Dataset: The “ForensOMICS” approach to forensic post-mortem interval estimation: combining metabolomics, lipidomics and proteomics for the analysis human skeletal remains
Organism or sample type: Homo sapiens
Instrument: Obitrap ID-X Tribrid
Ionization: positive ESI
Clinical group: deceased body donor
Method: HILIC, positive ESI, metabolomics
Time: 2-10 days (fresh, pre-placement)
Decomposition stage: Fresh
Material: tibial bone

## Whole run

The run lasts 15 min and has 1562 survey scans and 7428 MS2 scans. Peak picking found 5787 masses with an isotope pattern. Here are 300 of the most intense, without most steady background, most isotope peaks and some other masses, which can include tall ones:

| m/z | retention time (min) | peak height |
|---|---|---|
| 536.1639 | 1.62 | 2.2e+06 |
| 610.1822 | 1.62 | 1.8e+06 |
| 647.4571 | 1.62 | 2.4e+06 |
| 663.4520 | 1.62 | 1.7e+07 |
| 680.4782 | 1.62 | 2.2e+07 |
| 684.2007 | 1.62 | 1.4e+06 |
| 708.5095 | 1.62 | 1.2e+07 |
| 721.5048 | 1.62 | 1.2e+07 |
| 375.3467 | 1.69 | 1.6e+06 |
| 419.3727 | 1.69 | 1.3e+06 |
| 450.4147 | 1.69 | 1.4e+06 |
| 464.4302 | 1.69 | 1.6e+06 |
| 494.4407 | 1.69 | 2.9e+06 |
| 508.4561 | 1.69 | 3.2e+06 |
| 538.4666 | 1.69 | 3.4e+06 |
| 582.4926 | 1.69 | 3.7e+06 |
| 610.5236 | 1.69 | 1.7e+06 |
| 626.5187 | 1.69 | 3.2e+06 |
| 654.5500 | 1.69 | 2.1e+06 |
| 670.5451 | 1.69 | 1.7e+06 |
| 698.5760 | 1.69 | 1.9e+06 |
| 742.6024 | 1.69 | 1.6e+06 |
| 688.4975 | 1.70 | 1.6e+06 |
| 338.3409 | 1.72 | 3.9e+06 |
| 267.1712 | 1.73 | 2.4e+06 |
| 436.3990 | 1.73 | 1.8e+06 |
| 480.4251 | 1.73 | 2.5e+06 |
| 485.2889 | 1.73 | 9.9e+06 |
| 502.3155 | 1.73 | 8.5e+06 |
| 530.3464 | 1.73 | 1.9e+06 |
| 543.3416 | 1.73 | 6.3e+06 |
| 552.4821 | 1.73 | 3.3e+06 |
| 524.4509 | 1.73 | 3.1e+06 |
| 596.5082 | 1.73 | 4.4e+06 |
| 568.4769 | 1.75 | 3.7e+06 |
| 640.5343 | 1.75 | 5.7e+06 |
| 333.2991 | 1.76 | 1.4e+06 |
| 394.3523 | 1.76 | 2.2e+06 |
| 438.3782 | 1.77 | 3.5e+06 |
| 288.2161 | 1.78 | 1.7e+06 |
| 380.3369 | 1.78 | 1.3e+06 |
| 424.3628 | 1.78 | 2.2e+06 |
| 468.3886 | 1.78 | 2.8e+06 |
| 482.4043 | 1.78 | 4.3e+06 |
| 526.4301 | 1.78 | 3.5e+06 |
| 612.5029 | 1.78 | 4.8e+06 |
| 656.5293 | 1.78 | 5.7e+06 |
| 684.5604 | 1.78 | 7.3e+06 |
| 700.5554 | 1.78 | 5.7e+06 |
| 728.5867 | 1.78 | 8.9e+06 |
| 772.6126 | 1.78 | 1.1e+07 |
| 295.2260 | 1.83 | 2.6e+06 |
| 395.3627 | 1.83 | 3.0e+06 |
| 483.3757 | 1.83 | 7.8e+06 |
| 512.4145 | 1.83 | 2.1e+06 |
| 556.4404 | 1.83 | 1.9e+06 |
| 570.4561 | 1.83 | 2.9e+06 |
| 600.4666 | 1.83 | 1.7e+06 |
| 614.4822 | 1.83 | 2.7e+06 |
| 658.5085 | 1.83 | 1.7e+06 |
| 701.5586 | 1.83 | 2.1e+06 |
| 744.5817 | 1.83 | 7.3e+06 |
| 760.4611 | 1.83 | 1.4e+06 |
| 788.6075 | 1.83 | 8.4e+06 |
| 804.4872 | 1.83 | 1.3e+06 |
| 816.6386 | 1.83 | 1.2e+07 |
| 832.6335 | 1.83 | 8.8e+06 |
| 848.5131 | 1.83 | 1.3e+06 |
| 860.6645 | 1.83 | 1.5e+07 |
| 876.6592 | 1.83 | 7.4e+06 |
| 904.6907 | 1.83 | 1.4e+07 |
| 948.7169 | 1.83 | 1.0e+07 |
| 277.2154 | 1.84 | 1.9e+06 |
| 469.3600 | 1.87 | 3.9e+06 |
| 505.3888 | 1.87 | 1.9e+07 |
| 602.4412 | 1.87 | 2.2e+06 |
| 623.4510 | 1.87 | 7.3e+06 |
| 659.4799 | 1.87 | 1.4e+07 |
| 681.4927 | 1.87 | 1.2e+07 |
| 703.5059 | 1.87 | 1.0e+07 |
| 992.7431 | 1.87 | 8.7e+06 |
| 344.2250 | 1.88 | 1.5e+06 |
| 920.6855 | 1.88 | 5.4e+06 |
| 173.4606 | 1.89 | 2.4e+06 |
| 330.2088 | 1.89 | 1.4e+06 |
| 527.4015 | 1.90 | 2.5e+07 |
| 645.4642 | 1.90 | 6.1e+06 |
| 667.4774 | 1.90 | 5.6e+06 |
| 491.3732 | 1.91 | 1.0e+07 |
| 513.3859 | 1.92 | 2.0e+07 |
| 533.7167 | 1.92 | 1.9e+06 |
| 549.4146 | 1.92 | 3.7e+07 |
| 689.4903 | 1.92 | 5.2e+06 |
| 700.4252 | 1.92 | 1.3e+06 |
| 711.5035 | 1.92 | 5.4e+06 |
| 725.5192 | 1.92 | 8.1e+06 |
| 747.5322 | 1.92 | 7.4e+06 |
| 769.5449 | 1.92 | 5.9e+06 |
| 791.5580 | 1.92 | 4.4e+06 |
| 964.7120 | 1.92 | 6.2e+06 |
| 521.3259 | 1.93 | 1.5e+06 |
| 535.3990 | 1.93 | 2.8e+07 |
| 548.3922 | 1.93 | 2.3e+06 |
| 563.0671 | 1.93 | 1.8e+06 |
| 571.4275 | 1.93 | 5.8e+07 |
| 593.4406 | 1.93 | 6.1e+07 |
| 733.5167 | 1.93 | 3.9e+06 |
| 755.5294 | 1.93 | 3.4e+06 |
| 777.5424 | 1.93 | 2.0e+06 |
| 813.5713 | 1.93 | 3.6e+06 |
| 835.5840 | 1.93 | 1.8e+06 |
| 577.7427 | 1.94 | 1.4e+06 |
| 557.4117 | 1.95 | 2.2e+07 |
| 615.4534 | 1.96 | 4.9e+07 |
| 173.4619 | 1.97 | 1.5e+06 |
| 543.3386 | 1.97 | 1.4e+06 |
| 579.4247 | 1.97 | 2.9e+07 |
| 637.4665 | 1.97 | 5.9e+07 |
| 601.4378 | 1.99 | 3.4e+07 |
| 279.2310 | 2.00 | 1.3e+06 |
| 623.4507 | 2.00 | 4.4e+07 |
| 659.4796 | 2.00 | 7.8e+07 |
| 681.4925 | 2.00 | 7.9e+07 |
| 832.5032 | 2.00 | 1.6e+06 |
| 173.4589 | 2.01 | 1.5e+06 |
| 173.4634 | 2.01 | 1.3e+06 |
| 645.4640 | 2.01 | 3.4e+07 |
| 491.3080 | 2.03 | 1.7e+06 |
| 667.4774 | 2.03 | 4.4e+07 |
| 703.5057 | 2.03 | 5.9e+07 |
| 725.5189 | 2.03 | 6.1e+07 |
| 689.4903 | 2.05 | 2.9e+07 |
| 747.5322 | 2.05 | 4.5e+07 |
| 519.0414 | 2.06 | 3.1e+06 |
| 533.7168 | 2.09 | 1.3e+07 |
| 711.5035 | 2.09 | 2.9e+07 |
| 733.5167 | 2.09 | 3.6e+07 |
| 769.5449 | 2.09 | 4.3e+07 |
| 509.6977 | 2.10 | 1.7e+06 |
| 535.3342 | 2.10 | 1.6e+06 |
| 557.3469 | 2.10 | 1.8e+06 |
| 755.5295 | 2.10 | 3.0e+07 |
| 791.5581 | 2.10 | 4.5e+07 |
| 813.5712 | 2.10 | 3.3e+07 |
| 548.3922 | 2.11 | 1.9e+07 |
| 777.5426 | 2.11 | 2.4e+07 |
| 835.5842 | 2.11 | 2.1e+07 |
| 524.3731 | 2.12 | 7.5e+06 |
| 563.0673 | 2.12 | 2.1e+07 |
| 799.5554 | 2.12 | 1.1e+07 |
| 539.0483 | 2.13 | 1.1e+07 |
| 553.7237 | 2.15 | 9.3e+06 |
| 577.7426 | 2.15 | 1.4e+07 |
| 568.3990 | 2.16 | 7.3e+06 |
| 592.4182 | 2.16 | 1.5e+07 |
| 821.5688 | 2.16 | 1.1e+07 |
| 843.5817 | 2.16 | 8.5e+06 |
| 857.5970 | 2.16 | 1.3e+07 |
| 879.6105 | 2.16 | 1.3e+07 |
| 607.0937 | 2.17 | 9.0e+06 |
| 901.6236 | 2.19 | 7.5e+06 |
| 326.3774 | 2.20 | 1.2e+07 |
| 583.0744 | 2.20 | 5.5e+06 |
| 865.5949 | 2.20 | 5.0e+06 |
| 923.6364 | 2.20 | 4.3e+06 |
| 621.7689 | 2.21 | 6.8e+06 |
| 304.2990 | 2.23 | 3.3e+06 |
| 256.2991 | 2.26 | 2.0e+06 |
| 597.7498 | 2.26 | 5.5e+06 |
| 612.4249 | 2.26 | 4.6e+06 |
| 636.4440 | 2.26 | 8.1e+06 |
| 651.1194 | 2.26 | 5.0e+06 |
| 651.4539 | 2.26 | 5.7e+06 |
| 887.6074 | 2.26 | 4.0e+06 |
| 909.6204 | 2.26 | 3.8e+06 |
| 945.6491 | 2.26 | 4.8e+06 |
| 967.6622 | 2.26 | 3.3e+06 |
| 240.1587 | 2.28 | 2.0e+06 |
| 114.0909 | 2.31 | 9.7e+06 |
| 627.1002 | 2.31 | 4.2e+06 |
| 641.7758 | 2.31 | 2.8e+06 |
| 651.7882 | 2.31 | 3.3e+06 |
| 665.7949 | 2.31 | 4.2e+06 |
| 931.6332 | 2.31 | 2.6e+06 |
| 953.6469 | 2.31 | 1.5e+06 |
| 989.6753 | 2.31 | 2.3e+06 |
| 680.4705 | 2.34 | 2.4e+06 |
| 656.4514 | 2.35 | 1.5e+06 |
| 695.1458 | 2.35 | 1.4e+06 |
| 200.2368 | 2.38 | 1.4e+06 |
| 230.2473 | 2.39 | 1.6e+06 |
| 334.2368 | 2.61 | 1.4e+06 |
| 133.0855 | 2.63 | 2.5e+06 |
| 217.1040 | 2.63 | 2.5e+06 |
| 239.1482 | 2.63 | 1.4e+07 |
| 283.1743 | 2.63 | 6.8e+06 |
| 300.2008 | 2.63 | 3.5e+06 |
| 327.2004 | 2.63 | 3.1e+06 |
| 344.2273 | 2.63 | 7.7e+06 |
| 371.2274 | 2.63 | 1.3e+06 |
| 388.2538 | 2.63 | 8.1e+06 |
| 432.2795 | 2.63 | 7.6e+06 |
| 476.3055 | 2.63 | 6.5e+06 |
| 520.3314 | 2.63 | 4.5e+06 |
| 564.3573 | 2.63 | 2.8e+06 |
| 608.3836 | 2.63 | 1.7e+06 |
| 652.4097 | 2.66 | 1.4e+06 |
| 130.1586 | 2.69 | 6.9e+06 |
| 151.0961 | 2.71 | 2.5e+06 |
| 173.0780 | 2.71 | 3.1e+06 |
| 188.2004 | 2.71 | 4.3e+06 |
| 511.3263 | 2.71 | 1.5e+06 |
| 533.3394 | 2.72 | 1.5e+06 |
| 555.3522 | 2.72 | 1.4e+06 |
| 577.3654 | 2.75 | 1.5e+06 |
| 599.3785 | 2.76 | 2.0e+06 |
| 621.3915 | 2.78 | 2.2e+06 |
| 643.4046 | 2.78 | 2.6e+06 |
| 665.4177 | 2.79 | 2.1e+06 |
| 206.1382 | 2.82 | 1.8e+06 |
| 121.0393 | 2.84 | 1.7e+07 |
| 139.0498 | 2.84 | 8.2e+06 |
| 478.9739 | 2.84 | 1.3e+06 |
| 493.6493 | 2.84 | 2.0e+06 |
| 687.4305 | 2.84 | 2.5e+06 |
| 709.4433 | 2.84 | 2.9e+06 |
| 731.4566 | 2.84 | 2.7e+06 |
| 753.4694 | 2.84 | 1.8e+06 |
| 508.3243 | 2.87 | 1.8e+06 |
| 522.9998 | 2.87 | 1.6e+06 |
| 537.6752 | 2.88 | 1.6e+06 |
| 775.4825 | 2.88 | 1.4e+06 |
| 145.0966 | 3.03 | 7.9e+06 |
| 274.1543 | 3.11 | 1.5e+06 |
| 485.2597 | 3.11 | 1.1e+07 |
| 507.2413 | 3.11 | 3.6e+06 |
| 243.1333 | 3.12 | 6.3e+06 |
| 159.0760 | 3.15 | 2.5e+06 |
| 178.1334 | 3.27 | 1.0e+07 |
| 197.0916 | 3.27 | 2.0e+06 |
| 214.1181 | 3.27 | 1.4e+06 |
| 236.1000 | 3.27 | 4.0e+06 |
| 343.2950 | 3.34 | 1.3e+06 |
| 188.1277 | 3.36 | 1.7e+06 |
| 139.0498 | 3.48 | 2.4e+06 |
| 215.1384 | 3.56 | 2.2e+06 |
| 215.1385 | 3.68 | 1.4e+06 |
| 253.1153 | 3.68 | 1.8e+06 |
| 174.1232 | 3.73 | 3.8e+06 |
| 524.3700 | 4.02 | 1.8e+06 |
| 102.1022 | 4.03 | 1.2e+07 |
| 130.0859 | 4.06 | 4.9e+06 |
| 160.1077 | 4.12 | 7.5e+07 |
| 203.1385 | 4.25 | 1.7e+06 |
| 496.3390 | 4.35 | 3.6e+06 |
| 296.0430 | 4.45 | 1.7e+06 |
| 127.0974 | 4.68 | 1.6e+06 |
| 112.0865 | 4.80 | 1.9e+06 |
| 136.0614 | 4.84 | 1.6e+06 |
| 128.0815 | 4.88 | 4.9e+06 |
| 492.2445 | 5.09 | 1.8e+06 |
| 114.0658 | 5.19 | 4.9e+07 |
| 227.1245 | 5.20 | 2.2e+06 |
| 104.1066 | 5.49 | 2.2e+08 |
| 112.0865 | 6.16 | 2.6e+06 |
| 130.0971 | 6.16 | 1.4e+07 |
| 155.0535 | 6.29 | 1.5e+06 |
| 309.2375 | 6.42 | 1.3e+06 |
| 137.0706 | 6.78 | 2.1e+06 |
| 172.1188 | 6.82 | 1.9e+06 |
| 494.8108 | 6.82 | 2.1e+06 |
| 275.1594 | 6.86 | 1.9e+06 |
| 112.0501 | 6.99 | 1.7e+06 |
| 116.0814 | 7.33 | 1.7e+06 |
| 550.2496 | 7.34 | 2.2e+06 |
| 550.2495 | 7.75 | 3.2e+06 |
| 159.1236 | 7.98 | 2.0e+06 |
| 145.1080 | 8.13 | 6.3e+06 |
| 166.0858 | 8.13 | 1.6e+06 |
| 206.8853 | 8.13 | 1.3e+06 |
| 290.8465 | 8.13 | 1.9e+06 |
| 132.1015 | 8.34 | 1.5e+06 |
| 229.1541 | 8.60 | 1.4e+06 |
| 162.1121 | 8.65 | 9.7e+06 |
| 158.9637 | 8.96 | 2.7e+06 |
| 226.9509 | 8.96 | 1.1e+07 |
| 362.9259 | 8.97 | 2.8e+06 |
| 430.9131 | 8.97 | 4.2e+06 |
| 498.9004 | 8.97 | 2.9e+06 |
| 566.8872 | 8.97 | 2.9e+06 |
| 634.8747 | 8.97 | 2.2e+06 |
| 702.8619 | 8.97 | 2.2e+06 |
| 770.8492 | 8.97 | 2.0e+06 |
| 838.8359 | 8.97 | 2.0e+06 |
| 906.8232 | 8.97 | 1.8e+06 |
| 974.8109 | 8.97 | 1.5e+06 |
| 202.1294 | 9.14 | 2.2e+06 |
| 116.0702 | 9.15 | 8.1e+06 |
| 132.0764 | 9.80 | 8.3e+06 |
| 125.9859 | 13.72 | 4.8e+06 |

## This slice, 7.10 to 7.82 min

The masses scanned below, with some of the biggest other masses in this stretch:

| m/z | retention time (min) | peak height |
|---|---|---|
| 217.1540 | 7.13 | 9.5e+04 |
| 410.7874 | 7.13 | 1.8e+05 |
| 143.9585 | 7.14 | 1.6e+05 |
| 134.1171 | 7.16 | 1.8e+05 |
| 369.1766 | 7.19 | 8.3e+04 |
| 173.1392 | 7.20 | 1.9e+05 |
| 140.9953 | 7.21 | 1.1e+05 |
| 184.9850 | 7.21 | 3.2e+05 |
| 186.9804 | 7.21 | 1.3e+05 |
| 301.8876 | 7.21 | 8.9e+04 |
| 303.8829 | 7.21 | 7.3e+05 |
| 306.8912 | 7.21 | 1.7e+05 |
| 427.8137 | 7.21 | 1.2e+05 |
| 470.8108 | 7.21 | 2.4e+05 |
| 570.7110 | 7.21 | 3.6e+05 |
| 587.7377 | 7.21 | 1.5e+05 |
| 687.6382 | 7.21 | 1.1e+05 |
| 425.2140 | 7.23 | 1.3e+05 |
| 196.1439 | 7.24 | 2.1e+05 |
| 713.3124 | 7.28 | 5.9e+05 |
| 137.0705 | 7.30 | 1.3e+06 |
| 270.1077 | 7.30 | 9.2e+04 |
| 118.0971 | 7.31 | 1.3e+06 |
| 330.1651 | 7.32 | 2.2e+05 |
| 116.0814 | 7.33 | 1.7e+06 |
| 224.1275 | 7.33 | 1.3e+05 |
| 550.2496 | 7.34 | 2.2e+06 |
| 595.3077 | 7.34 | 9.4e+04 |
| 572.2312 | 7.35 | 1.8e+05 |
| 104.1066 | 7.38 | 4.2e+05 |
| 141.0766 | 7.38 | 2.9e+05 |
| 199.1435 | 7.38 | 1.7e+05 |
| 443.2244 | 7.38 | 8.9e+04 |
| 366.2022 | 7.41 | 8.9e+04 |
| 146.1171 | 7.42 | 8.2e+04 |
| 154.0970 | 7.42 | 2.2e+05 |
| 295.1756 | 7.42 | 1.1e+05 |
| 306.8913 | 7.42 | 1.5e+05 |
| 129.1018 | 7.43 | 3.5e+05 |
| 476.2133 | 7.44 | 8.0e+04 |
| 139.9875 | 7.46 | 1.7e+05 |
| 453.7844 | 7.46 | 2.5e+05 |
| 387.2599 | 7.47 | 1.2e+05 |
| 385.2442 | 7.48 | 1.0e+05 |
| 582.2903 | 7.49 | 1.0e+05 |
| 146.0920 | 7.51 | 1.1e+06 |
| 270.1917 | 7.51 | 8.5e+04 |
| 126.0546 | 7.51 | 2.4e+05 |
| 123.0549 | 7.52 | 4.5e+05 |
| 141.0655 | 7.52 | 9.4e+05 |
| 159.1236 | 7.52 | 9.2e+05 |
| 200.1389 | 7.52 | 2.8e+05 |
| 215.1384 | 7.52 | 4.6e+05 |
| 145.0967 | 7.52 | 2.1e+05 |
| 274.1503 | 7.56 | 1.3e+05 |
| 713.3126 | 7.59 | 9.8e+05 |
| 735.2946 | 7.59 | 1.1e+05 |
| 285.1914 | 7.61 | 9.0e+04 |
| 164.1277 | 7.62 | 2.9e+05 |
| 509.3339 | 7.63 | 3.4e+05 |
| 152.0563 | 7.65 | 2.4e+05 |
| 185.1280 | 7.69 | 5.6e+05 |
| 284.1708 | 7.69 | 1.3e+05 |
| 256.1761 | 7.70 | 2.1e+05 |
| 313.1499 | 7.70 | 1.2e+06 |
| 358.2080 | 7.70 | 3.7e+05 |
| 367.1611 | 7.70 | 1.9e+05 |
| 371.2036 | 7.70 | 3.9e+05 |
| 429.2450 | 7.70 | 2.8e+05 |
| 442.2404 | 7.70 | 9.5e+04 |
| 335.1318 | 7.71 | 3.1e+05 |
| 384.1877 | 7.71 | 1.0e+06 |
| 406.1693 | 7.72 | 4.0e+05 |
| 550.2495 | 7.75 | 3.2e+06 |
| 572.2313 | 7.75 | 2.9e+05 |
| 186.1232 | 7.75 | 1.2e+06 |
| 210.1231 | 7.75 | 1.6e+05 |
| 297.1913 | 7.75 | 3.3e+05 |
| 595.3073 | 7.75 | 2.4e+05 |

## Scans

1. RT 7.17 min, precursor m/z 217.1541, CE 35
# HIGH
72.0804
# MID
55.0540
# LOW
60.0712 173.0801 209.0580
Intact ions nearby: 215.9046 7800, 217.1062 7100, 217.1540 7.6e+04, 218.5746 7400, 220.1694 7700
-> C10H21N2O3+; most likely C10H20N2O3 as [M+H]+. No structure assigned.
Ranked candidates for C10H20N2O3 [M+H]+: Valylvaline, CC(C)C(N)C(=O)NC(C(=O)O)C(C)C: 22% | not listed: 78%
Peak assignments: m/z 72.0804 C4H10N+ | m/z 55.0540 C4H7+

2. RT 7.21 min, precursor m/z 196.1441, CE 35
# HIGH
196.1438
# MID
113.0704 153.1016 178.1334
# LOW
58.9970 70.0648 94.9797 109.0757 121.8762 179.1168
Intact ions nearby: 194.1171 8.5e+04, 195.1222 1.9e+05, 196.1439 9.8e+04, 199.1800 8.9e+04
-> C10H18N3O+; most likely C10H17N3O as [M+H]+. No structure assigned.
Peak assignments: m/z 196.1438 precursor | m/z 179.1168 C10H15N2O+ | m/z 178.1334 C10H16N3+ | m/z 153.1016 C8H13N2O+ | m/z 113.0704 C5H9N2O+ | m/z 109.0757 C6H9N2+ | m/z 70.0648 C4H8N+

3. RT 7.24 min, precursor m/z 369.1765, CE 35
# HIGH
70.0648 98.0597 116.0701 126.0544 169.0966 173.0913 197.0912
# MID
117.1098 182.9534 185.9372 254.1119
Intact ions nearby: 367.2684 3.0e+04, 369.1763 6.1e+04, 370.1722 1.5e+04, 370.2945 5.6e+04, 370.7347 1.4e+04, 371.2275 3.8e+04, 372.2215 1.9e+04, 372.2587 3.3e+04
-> C16H25N4O6+; most likely C16H24N4O6 as [M+H]+. No structure assigned.
Ranked candidates for C16H24N4O6 [M+H]+: CC(NC(=O)C1CCCN1C=O)C(=O)NCC(=O)N1CCCC1C(=O)O (in silico): 22% | not listed: 78%
Peak assignments: m/z 254.1119 C11H16N3O4+ | m/z 197.0912 C9H13N2O3+ | m/z 173.0913 C7H13N2O3+ | m/z 169.0966 C8H13N2O2+ | m/z 126.0544 C6H8NO2+ | m/z 116.0701 C5H10NO2+ | m/z 98.0597 C5H8NO+ | m/z 70.0648 C4H8N+

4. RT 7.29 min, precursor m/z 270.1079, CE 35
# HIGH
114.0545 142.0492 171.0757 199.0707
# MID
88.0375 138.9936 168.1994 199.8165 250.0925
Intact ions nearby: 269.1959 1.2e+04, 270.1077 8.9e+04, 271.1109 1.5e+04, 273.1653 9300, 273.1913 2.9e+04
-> Ion formula C11H16N3O5+; adduct and structure open.
Peak assignments: m/z 199.0707 C8H11N2O4+ | m/z 171.0757 C7H11N2O3+ | m/z 142.0492 C6H8NO3+ | m/z 114.0545 C5H8NO2+

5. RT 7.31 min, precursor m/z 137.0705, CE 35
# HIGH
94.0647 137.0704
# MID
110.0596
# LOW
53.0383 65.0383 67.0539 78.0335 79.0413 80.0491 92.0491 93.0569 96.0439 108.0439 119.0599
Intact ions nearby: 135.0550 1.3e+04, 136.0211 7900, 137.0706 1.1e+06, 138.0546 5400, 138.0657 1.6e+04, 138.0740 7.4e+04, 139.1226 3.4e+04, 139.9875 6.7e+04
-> [M]+ of 1-Methylnicotinamide (C7H9N2O); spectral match. C[n+]1cccc(C(N)=O)c1.
Peak assignments: m/z 137.0704 precursor | m/z 119.0599 C7H7N2+ | m/z 110.0596 C6H8NO+ | m/z 108.0439 C6H6NO+ | m/z 96.0439 C5H6NO+ | m/z 94.0647 C6H8N+ | m/z 92.0491 C6H6N+ | m/z 80.0491 C5H6N+ | m/z 78.0335 C5H4N+ | m/z 67.0539 C5H7+ | m/z 65.0383 C5H5+ | m/z 53.0383 C4H5+

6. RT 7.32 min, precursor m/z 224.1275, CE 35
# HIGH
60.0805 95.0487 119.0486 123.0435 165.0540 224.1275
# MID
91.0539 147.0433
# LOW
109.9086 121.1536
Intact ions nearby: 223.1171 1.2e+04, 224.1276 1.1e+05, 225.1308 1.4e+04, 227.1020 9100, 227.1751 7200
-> Ion formula C12H18NO3+; adduct and structure open.
Peak assignments: m/z 224.1275 precursor | m/z 165.0540 C9H9O3+ | m/z 147.0433 C9H7O2+ | m/z 123.0435 C7H7O2+ | m/z 119.0486 C8H7O+ | m/z 95.0487 C6H7O+ | m/z 91.0539 C7H7+ | m/z 60.0805 C3H10N+

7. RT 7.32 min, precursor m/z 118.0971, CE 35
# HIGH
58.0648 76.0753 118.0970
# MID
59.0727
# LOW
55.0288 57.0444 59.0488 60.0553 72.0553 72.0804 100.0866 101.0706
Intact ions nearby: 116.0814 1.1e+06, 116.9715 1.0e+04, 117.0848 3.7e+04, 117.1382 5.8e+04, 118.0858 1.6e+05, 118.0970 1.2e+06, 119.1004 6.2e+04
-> C4H12N3O+; most likely C4H11N3O as [M+H]+. No structure assigned.
Ranked candidates for C4H11N3O [M+H]+: 2-(3-hydroxypropyl)guanidine, N=C(N)NCCCO: 44% | not listed: 56%
Peak assignments: m/z 118.0970 precursor | m/z 76.0753 C3H10NO+ | m/z 59.0488 C3H7O+ | m/z 58.0648 C3H8N+ | m/z 57.0444 C2H5N2+

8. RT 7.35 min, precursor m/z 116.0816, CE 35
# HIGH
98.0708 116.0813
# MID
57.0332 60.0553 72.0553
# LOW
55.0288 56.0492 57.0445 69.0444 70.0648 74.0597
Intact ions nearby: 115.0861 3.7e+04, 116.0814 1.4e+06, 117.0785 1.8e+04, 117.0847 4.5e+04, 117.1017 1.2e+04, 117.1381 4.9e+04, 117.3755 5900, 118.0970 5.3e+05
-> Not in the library, but it fragments like 3-Guanidinopropionic acid (N=C(N)NCCC(=O)O) offset by -15.9949 = -O. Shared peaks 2, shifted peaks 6. Formula C4H9N3O, [M+H]+. Treat the relationship as a lead only.
Peak assignments: m/z 116.0813 precursor | m/z 98.0708 C4H8N3+ | m/z 74.0597 C3H8NO+ | m/z 57.0445 C2H5N2+ | m/z 57.0332 C3H5O+ | m/z 56.0492 C3H6N+

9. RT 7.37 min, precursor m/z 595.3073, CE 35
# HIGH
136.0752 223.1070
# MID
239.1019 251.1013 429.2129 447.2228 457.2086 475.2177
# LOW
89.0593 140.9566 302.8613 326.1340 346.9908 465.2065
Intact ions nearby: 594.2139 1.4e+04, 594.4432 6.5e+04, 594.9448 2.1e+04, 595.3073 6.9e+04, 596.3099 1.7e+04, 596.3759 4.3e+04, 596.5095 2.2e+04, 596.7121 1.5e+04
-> C27H43N6O9+; most likely C27H39N5O9 as [M+NH4]+. No structure assigned.
Peak assignments: m/z 465.2065 C20H29N6O7+ | m/z 447.2228 C22H31N4O6+ | m/z 326.1340 C14H20N3O6+ | m/z 251.1013 C12H15N2O4+ | m/z 223.1070 C11H15N2O3+ | m/z 136.0752 C8H10NO+ | m/z 89.0593 C4H9O2+

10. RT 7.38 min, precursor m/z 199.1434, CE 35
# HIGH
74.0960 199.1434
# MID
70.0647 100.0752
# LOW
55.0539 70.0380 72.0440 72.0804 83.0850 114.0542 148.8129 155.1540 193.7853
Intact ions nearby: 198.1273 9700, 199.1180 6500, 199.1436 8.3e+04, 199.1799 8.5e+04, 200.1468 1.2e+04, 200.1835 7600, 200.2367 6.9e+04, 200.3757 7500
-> Ion formula C10H19N2O2+; adduct and structure open.
Peak assignments: m/z 199.1434 precursor | m/z 155.1540 C9H19N2+ | m/z 114.0542 C5H8NO2+ | m/z 100.0752 C5H10NO+ | m/z 83.0850 C6H11+ | m/z 74.0960 C4H12N+ | m/z 72.0804 C4H10N+ | m/z 72.0440 C3H6NO+ | m/z 70.0647 C4H8N+ | m/z 55.0539 C4H7+

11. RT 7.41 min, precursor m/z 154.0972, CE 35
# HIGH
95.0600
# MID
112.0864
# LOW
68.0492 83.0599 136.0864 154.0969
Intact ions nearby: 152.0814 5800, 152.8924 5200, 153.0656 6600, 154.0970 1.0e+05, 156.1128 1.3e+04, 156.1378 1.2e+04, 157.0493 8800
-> [M+H]+, C7H11N3O, CC(O)=NCCc1cnc[nH]1, N-Acetylhistamine [level 2].
Peak assignments: m/z 154.0969 precursor | m/z 136.0864 C7H10N3+ | m/z 112.0864 C5H10N3+ | m/z 95.0600 C5H7N2+ (*CCc1cnc[nH]1) | m/z 83.0599 C4H7N2+ (*Cc1cnc[nH]1) | m/z 68.0492 C4H6N+

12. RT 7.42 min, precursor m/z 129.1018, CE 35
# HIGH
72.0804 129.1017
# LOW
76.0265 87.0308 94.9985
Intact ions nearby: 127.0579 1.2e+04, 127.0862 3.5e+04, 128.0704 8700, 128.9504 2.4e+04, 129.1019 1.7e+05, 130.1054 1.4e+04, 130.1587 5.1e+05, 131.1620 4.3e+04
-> Ion formula C6H13N2O+; adduct and structure open.
Peak assignments: m/z 129.1017 precursor | m/z 72.0804 C4H10N+

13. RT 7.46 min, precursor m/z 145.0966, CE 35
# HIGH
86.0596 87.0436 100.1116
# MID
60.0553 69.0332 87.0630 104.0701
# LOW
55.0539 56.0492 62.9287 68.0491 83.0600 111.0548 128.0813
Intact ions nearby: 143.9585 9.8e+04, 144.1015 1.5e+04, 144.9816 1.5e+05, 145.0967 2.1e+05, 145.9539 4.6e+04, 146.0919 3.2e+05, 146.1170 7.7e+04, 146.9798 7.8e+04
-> C6H13N2O2+; most likely C6H12N2O2 as [M+H]+. No structure assigned.
Ranked candidates for C6H12N2O2 [M+H]+: CC(N)=NCCCC(=O)O (in silico): 22% | not listed: 78%
Peak assignments: m/z 111.0548 C5H7N2O+ | m/z 104.0701 C4H10NO2+ | m/z 87.0436 C4H7O2+ | m/z 86.0596 C4H8NO+ | m/z 69.0332 C4H5O+ | m/z 55.0539 C4H7+

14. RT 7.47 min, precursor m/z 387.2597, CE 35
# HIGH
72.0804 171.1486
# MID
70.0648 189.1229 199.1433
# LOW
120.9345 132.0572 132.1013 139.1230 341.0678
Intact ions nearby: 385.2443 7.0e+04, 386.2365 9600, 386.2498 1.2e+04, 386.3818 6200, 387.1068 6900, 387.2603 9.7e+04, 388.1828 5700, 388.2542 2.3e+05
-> C18H35N4O5+; most likely C18H34N4O5 as [M+H]+. No structure assigned.
Peak assignments: m/z 199.1433 C10H19N2O2+ | m/z 189.1229 C8H17N2O3+ | m/z 171.1486 C9H19N2O+ | m/z 139.1230 C8H15N2+ | m/z 132.1013 C6H14NO2+ | m/z 72.0804 C4H10N+ | m/z 70.0648 C4H8N+

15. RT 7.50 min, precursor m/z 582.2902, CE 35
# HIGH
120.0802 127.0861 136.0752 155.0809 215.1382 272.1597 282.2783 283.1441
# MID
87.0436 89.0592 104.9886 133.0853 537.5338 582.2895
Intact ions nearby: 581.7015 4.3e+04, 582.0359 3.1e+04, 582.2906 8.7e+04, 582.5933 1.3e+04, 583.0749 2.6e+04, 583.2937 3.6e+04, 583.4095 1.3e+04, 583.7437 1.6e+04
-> C30H40N5O7+; most likely C30H39N5O7 as [M+H]+. No structure assigned.
Peak assignments: m/z 582.2895 precursor | m/z 272.1597 C12H22N3O4+ | m/z 215.1382 C10H19N2O3+ | m/z 155.0809 C7H11N2O2+ | m/z 136.0752 C8H10NO+ | m/z 127.0861 C6H11N2O+ | m/z 120.0802 C8H10N+ | m/z 87.0436 C4H7O2+

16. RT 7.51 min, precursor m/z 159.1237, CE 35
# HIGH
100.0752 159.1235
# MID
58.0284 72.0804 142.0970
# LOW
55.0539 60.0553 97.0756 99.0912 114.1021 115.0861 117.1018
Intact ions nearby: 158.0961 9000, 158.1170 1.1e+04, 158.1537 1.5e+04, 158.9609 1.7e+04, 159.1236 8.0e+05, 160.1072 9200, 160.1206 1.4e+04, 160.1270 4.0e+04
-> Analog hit: a known compound | CCCCC(=O)NCCCCN=C(N)N | [M+H]+ | delta -56.0626 | -C4H8. 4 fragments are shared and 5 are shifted. So [M+H]+ of C6H14N4O. The link is tentative.
Peak assignments: m/z 159.1235 precursor | m/z 142.0970 C6H12N3O+ | m/z 117.1018 C5H13N2O+ | m/z 115.0861 C5H11N2O+ | m/z 114.1021 C5H12N3+ | m/z 100.0752 C5H10NO+ | m/z 99.0912 C5H11N2+ | m/z 97.0756 C5H9N2+ | m/z 72.0804 C4H10N+ | m/z 58.0284 C2H4NO+

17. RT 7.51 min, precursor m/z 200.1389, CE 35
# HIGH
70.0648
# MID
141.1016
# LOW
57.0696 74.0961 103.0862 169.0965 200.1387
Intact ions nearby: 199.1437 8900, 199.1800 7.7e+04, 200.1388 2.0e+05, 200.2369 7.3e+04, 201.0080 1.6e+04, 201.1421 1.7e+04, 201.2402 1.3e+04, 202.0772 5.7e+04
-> C9H18N3O2+; most likely C9H17N3O2 as [M+H]+. No structure assigned.
Ranked candidates for C9H17N3O2 [M+H]+: CNC(=O)C(C)NC(=O)C1CCCN1 (in silico): 20% | not listed: 80%
Peak assignments: m/z 200.1387 precursor | m/z 169.0965 C8H13N2O2+ | m/z 141.1016 C7H13N2O+ | m/z 70.0648 C4H8N+ | m/z 57.0696 C4H9+

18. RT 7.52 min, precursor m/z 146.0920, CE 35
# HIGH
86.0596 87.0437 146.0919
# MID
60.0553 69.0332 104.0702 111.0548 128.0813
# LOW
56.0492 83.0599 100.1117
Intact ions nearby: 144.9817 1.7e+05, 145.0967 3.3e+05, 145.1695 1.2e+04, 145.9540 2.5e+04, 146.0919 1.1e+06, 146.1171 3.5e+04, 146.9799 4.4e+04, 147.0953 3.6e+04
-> Neutral formula C5H11N3O2 ([M+H]+); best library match 4-guanidinobutanoic acid, SMILES C(N)(N)=NCCCC(=O)O. A positional isomer or stereoisomer could give the same spectrum.
Peak assignments: m/z 146.0919 precursor | m/z 128.0813 C5H10N3O+ | m/z 111.0548 C5H7N2O+ | m/z 104.0702 C4H10NO2+ | m/z 87.0437 C4H7O2+ (*CCCC(=O)O) | m/z 86.0596 C4H8NO+ | m/z 83.0599 C4H7N2+ | m/z 69.0332 C4H5O+

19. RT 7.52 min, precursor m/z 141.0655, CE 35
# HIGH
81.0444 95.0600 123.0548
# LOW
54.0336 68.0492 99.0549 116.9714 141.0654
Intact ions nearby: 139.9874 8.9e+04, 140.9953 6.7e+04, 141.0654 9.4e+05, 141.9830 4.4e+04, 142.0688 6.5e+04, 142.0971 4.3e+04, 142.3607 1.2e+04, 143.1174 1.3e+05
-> Likely imidazole propionate, O=C(O)CCc1c[nH]cn1 (C6H8N2O2, [M+H]+). Likely class: Azoles.
Ranked candidates for C6H8N2O2 [M+H]+: imidazole propionate, O=C(O)CCc1c[nH]cn1: 70% | not listed: 30%
Peak assignments: m/z 141.0654 precursor | m/z 123.0548 C6H7N2O+ | m/z 95.0600 C5H7N2+ | m/z 81.0444 C4H5N2+ (*Cc1c[nH]cn1) | m/z 68.0492 C4H6N+

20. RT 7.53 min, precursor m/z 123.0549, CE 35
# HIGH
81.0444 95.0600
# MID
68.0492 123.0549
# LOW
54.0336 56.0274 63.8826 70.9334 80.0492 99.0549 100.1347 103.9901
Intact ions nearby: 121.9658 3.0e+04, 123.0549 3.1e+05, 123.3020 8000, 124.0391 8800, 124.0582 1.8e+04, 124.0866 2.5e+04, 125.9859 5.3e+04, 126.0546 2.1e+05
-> Appears at about the same time as scan 19, and together they fit one molecule, C6H8N2O2, as [M+H]+ there and [M+H-H2O]+ here. That would make the ion C6H7N2O+.
Peak assignments: m/z 123.0549 precursor | m/z 95.0600 C5H7N2+ | m/z 81.0444 C4H5N2+ | m/z 68.0492 C4H6N+ | m/z 54.0336 C3H4N+

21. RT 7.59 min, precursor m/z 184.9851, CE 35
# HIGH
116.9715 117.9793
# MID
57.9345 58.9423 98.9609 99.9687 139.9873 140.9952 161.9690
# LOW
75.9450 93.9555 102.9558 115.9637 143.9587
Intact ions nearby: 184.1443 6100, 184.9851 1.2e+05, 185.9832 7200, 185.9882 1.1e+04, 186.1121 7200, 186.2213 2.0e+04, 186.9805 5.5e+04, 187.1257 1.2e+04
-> Likely inorganic or metal-containing ion.

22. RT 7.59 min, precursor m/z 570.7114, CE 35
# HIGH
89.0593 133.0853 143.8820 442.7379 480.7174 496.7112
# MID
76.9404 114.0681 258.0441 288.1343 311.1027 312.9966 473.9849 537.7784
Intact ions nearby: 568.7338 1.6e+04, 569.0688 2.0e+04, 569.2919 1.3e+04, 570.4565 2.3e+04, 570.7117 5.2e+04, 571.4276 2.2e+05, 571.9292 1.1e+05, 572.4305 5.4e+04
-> Likely inorganic or metal-containing ion. A better scan would help confirm this.

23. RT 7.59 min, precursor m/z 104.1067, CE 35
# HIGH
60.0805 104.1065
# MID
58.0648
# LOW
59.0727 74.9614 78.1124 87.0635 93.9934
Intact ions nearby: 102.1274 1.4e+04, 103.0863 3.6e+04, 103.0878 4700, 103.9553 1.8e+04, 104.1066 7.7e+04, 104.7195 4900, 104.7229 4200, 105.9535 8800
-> Tentatively Choline, C[N+](C)(C)CCO (C5H14NO, [M]+).
Ranked candidates for C5H14NO [M]+: Choline, C[N+](C)(C)CCO: 58% | not listed: 42%
Peak assignments: m/z 104.1065 precursor | m/z 60.0805 C3H10N+ | m/z 58.0648 C3H8N+

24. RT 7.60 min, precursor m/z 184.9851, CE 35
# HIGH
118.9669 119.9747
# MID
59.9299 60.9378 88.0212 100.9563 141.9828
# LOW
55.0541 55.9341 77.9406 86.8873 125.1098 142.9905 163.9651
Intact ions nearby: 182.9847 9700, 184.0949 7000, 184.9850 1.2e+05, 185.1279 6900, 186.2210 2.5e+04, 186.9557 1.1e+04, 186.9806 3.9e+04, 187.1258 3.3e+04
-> Likely inorganic or metal-containing ion.

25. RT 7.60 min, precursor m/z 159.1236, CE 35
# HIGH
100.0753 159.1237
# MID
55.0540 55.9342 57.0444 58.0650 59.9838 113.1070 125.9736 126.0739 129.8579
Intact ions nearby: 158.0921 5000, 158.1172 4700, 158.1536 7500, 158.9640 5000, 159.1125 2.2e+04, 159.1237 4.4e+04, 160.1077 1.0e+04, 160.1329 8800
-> Tentative composition C6H15N4O+.
Ranked candidates for C6H14N4O [M+H]+: N-[2-(diaminomethylideneamino)ethyl]-N-methylacetamide, CC(=O)N(C)CCN=C(N)N: 20% | 2-[(4S)-4-amino-5-oxopentyl]guanidine, N=C(N)NCCCC(N)C=O: 5% | 3-[2-[(2-methylhydrazinyl)diazenyl]ethoxy]prop-1-ene, C=CCOCCN=NNNC: 4% | not listed: 71%
Peak assignments: m/z 159.1237 precursor | m/z 100.0753 C5H10NO+ | m/z 58.0650 C3H8N+ | m/z 57.0444 C2H5N2+ | m/z 55.0540 C4H7+

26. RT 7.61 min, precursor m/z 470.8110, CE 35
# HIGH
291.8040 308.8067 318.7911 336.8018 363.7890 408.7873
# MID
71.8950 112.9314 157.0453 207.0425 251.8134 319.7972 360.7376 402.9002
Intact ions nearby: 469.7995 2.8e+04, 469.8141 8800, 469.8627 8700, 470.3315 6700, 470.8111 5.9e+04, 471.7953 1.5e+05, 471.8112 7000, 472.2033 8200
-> Likely inorganic or metal-containing ion.

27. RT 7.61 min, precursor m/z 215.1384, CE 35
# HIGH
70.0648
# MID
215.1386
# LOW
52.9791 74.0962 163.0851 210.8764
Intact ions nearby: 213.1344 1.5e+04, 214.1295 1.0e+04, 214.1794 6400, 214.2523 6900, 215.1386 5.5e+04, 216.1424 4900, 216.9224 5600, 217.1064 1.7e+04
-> C10H19N2O3+; most likely C10H18N2O3 as [M+H]+. No structure assigned.
Ranked candidates for C10H18N2O3 [M+H]+: H-Pro-Val-OH, CC(C)C(NC(=O)C1CCCN1)C(=O)O: 30% | not listed: 70%
Peak assignments: m/z 215.1386 precursor | m/z 163.0851 C9H11N2O+ | m/z 74.0962 C4H12N+ | m/z 70.0648 C4H8N+

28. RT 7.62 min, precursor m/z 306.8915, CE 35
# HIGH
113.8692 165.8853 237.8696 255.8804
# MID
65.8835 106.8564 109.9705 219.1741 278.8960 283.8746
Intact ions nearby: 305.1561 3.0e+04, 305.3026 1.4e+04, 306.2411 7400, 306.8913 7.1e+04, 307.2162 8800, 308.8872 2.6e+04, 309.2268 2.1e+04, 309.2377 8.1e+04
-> Likely inorganic or metal-containing ion.

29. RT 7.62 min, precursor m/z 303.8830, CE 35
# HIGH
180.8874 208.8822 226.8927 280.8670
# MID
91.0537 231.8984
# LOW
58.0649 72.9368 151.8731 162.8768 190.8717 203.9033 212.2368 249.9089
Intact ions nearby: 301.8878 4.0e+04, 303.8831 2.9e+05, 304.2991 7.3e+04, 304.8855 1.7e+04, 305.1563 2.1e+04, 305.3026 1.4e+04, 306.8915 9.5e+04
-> Likely inorganic or metal-containing ion.

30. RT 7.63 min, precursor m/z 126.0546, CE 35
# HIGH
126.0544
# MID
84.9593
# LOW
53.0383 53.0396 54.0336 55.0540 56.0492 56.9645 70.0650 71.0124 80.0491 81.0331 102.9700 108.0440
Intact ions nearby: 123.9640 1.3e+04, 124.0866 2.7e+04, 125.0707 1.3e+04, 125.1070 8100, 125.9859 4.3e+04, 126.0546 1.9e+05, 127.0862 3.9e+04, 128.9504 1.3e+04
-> C6H8NO2+; most likely C6H7NO2 as [M+H]+. No structure assigned.
Ranked candidates for C6H7NO2 [M+H]+: 2-methyl-4H-1,4-oxazepin-5-one, CC1=CNC(=O)C=CO1: 5% | 5-hydroxy-2-methyl-3H-pyridin-4-one, CC1=NC=C(O)C(=O)C1: 4% | 5-hydroxy-6-methyl-3H-pyridin-4-one, CC1=C(O)C(=O)CC=N1: 3% | not listed: 88%
Peak assignments: m/z 126.0544 precursor | m/z 108.0440 C6H6NO+ | m/z 81.0331 C5H5O+ | m/z 80.0491 C5H6N+ | m/z 71.0124 C3H3O2+ | m/z 70.0650 C4H8N+ | m/z 56.0492 C3H6N+ | m/z 55.0540 C4H7+ | m/z 54.0336 C3H4N+ | m/z 53.0383 C4H5+

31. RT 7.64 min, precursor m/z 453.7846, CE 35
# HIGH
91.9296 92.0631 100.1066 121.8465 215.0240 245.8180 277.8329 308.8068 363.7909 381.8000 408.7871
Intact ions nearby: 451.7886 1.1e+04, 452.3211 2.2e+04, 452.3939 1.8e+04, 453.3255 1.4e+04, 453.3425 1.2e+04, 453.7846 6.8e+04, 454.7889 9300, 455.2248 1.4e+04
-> Likely inorganic or metal-containing ion.

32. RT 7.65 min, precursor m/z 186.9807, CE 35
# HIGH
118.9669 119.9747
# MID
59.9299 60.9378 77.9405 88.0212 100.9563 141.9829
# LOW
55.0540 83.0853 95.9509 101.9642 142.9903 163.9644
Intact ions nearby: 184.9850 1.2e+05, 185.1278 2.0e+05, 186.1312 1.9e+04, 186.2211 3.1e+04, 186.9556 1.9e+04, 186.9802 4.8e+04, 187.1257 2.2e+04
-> Likely inorganic or metal-containing ion.

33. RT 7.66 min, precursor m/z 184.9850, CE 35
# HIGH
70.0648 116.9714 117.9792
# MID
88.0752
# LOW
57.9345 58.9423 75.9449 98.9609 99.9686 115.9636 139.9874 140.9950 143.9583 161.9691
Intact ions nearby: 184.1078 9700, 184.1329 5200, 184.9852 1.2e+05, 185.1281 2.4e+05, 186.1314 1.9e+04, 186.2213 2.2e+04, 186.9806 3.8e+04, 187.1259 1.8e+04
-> Likely inorganic or metal-containing ion. The spectrum may be mixed.

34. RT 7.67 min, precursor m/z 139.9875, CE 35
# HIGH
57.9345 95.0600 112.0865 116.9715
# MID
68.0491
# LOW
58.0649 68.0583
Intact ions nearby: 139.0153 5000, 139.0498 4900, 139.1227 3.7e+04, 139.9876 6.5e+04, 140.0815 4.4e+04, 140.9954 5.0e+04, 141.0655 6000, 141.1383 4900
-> Likely inorganic or metal-containing ion. A better scan would help confirm this.

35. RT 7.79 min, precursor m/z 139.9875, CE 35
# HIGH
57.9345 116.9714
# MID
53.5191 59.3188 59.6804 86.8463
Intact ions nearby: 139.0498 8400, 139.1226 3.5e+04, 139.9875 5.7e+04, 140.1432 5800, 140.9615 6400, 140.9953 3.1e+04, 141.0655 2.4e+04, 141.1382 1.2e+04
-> Likely inorganic or metal-containing ion.

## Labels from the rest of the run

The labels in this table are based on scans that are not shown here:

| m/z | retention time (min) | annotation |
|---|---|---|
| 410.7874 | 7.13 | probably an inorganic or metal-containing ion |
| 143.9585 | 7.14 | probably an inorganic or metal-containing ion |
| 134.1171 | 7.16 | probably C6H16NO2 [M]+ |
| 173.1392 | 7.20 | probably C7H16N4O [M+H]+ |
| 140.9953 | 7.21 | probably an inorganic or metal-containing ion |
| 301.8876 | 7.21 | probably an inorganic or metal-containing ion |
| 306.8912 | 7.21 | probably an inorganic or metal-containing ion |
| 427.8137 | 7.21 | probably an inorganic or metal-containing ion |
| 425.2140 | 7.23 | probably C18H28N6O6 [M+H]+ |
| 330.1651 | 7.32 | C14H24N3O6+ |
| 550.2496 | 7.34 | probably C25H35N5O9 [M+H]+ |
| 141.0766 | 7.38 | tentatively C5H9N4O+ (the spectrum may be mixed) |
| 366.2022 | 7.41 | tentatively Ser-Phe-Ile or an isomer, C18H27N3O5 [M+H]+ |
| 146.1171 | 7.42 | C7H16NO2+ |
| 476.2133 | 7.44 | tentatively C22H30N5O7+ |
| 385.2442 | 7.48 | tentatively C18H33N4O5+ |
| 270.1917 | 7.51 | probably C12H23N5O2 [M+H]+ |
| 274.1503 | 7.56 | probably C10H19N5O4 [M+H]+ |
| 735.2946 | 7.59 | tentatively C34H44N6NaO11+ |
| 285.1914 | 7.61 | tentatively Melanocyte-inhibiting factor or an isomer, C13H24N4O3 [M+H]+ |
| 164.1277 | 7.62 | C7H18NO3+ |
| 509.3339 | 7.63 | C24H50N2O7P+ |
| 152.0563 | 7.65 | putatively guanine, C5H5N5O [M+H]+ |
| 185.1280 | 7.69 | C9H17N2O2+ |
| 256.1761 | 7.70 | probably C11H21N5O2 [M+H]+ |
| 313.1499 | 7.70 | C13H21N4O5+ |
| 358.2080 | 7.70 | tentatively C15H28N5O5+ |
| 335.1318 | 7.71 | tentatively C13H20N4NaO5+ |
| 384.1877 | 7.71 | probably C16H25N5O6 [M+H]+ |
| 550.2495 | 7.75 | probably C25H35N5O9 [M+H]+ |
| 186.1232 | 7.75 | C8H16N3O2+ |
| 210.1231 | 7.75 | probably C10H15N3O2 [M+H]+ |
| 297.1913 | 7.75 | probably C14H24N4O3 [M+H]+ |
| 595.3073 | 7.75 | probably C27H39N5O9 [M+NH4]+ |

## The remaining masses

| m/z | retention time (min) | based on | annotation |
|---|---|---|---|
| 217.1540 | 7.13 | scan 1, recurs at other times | probably C10H20N2O3 [M+H]+ (perhaps background, or a peak's tail) |
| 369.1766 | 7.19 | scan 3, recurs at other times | probably C16H24N4O6 [M+H]+ (perhaps background, or a peak's tail) |
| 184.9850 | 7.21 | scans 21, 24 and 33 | probably an inorganic or metal-containing ion |
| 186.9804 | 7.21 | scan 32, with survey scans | probably an isotope peak of 184.9850 |
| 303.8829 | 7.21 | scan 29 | probably an inorganic or metal-containing ion |
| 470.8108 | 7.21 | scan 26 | probably an inorganic or metal-containing ion |
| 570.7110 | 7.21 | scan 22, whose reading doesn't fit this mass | unknown |
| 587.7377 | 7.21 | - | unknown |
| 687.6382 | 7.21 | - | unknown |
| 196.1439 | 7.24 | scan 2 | probably C10H17N3O [M+H]+ |
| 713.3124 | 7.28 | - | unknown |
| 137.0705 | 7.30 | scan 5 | putatively 1-Methylnicotinamide, C7H9N2O [M]+ |
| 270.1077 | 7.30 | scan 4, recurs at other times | C11H16N3O5+ (perhaps background, or a peak's tail) |
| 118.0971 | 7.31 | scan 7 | probably C4H11N3O [M+H]+ |
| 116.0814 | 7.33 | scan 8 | probably C4H9N3O [M+H]+ |
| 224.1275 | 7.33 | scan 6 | C12H18NO3+ |
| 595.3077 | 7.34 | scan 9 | probably C27H39N5O9 [M+NH4]+ |
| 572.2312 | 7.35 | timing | probably [M+Na]+ of the molecule that gives 550.2496 (C25H35N5O9) |
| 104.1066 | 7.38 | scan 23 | tentatively Choline, C5H14NO [M]+ |
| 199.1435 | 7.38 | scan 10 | C10H19N2O2+ |
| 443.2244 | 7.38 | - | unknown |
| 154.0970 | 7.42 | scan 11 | putatively N-Acetylhistamine, C7H11N3O [M+H]+ |
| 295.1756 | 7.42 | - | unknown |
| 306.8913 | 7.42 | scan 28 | probably an inorganic or metal-containing ion |
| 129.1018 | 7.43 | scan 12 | C6H13N2O+ |
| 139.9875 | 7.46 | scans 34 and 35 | probably an inorganic or metal-containing ion |
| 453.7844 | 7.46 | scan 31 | probably an inorganic or metal-containing ion |
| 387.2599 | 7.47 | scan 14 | probably C18H34N4O5 [M+H]+ |
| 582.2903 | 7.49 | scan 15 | probably C30H39N5O7 [M+H]+ |
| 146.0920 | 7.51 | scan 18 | putatively 4-guanidinobutanoic acid, C5H11N3O2 [M+H]+ |
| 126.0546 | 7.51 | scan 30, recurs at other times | probably C6H7NO2 [M+H]+ (perhaps background, or a peak's tail) |
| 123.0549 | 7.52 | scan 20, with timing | probably [M+H-H2O]+ of the molecule that gives 141.0655 (likely imidazole propionate) |
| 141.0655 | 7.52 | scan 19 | likely imidazole propionate, C6H8N2O2 [M+H]+ |
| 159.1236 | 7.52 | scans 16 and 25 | probably C6H14N4O [M+H]+ |
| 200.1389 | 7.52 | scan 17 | probably C9H17N3O2 [M+H]+ |
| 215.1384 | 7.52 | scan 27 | probably C10H18N2O3 [M+H]+ |
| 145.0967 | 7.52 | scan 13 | probably C6H12N2O2 [M+H]+ |
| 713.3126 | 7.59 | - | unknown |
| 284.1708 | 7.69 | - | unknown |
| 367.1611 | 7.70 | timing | probably [M+H-NH3]+ of the molecule that gives 384.1877 (C16H25N5O6) |
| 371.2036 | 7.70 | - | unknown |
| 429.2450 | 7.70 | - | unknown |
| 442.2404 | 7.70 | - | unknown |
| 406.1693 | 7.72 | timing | probably [M+Na]+ of the molecule that gives 384.1877 (C16H25N5O6) |
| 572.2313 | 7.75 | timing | probably [M+Na]+ of the molecule that gives 550.2495 (C25H35N5O9) |

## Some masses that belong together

- At 7.34 min, 2 masses probably come from one molecule, C25H35N5O9: 550.2496 [M+H]+ and 572.2312 [M+Na]+.
- At 7.52 min, 2 masses probably come from one molecule, likely imidazole propionate (C6H8N2O2): 141.0655 [M+H]+ and 123.0549 [M+H-H2O]+.
- At 7.71 min, 3 masses probably come from one molecule, C16H25N5O6: 384.1877 [M+H]+, 406.1693 [M+Na]+ and 367.1611 [M+H-NH3]+.
- At 7.75 min, 2 masses probably come from one molecule, C25H35N5O9: 550.2495 [M+H]+ and 572.2313 [M+Na]+.